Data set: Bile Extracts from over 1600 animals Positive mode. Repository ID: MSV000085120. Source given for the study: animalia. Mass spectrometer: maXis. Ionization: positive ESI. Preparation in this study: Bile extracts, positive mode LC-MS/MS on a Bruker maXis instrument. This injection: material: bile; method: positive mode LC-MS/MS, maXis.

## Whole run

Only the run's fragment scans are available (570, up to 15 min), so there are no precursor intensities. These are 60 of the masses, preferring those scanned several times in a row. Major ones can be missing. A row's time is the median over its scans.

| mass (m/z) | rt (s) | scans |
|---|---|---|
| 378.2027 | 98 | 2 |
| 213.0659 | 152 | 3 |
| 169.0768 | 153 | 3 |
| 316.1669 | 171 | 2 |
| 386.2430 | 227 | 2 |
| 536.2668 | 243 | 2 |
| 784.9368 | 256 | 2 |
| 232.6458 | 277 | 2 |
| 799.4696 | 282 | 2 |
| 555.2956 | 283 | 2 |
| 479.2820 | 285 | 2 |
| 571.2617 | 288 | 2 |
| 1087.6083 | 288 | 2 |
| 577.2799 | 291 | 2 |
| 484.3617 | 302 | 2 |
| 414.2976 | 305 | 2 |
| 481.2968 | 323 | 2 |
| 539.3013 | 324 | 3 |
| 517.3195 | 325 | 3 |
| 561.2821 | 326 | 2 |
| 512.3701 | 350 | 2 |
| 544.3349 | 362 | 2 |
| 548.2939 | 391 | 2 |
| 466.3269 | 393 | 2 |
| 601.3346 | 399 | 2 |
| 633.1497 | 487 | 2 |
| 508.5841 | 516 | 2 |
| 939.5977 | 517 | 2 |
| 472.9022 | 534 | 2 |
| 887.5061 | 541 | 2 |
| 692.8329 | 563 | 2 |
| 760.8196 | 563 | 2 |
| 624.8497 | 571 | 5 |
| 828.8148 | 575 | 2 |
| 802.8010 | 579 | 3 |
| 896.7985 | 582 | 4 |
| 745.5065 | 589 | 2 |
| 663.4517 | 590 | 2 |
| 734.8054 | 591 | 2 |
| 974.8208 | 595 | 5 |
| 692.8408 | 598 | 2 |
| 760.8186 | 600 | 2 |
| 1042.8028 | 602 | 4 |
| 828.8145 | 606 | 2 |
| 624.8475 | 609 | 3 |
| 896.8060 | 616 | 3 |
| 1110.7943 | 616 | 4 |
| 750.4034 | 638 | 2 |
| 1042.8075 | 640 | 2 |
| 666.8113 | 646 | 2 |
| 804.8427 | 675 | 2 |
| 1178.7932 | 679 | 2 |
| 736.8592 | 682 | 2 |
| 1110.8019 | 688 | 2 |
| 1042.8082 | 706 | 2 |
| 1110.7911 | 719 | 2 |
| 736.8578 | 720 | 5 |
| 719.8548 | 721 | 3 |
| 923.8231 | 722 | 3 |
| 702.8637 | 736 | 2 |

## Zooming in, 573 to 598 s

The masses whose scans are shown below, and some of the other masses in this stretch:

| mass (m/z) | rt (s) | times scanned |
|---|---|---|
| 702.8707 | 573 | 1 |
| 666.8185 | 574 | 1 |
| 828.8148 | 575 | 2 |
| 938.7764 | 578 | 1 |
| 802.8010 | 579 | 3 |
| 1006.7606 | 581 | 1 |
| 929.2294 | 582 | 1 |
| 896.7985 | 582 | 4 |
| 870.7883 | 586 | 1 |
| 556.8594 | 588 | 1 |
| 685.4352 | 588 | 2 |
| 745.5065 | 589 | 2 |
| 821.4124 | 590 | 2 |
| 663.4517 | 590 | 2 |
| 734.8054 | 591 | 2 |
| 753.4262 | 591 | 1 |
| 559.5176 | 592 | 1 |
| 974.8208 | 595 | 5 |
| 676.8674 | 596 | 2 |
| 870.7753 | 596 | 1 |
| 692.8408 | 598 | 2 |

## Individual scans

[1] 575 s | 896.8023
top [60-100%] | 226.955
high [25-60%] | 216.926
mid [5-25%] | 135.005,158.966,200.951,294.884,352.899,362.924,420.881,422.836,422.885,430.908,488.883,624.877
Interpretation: Likely salt cluster ion: C12H12O24ClNa14+. A better scan would help confirm this.

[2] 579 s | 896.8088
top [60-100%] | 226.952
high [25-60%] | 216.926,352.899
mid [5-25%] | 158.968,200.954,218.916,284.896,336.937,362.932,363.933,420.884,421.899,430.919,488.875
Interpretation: Likely salt cluster ion: C11H13N2O26Na10K2+.

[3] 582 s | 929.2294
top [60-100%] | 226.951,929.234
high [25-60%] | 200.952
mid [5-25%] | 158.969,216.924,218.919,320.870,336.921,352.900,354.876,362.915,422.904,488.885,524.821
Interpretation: Likely siloxane background ion. A better scan would help confirm this.

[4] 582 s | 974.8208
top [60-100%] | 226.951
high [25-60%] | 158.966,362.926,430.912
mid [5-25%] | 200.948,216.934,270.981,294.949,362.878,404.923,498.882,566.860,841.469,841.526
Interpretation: Tentative composition C63H108NO6+. A better scan would help confirm this. Some main peaks are unassigned, so the spectrum may be mixed.

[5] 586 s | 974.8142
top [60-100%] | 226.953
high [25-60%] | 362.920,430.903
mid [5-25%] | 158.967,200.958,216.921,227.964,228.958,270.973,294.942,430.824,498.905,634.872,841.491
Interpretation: Tentative composition C63H108NO6+. Some main peaks are unassigned, so the spectrum may be mixed.

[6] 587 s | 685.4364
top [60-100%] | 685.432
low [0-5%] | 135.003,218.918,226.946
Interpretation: Composition C42H63NaO4P+; not identified further. This ion alone may not settle the call.

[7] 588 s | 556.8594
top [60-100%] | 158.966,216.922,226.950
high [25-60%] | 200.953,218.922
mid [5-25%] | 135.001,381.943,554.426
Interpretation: Likely inorganic or metal-containing ion.

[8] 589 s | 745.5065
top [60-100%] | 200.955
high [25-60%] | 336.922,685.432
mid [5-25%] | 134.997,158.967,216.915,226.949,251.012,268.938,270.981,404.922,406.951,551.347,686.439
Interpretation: Tentative composition C39H74N2O9P+. A better scan would help confirm this.
Annotated peaks:
- 551.347 = C26H52N2O8P+
- 686.439 = C36H65NO9P+ (loss of C3H9N)

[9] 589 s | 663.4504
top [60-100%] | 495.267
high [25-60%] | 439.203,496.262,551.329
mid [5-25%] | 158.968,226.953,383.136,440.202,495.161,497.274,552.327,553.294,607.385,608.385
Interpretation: Likely Tris(2,4-di-tert-butylphenyl)phosphate, CC(C)(C)c1ccc(OP(=O)(Oc2ccc(C(C)(C)C)cc2C(C)(C)C)Oc2ccc(C(C)(C)C)cc2C(C)(C)C)c(C(C)(C)C)c1 (C42H63O4P, [M+H]+). Likely class: Organic phosphoric acids and derivatives.
Ranked candidates for C42H63O4P [M+H]+:
- Tris(2,4-di-tert-butylphenyl)phosphate, CC(C)(C)c1ccc(OP(=O)(Oc2ccc(C(C)(C)C)cc2C(C)(C)C)Oc2ccc(C(C)(C)C)cc2C(C)(C)C)c(C(C)(C)C)c1, p=82%
- something else, p=18%
Annotated peaks:
- 439.203 = C26H32O4P+
- 495.267 = C30H40O4P+
- 551.329 = C34H48O4P+

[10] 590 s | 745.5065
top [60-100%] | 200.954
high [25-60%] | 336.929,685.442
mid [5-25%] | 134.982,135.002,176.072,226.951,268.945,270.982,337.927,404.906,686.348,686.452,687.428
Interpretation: Tentative composition C39H74N2O9P+. A better scan would help confirm this.
Annotated peaks:
- 176.072 = C10H10NO2+
- 685.442 = C37H66O9P+ (loss of C2H8N2)
- 687.428 = C35H64N2O9P+ (loss of C4H10)

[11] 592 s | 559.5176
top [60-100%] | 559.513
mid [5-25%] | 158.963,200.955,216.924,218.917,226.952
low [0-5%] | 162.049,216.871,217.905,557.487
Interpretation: Likely inorganic or metal-containing ion.

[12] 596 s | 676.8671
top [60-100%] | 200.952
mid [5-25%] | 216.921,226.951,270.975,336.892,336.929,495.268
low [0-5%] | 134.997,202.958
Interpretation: Likely inorganic or metal-containing ion.

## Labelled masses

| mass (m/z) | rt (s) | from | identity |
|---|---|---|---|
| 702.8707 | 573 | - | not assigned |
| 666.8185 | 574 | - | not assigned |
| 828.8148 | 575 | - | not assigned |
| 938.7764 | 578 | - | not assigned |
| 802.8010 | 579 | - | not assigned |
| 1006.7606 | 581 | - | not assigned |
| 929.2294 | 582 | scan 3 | probably a siloxane background ion |
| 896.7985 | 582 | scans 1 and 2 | probably a salt cluster ion |
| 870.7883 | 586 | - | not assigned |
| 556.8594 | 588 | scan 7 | probably an inorganic or metal-containing ion |
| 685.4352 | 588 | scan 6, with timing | probably [M+Na]+ of the molecule that gives 663.4517 (likely Tris(2,4-di-tert-butylphenyl)phosphate), usually a lab contaminant |
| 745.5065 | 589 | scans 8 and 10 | tentatively C39H74N2O9P+ |
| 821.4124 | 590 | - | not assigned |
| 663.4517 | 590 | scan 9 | likely Tris(2,4-di-tert-butylphenyl)phosphate, C42H63O4P [M+H]+, usually a lab contaminant |
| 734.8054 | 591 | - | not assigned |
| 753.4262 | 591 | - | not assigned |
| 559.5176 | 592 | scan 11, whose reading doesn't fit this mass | not assigned |
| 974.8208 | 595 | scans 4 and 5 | tentatively C63H108NO6+ (the spectrum may be mixed) |
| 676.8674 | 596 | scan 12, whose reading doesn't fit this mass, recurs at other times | not assigned (perhaps background, or a peak's tail) |
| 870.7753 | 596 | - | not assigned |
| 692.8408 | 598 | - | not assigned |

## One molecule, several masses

- At 590 s, 2 masses probably come from one molecule, likely Tris(2,4-di-tert-butylphenyl)phosphate (C42H63O4P), usually a lab contaminant: 663.4517 [M+H]+ and 685.4352 [M+Na]+.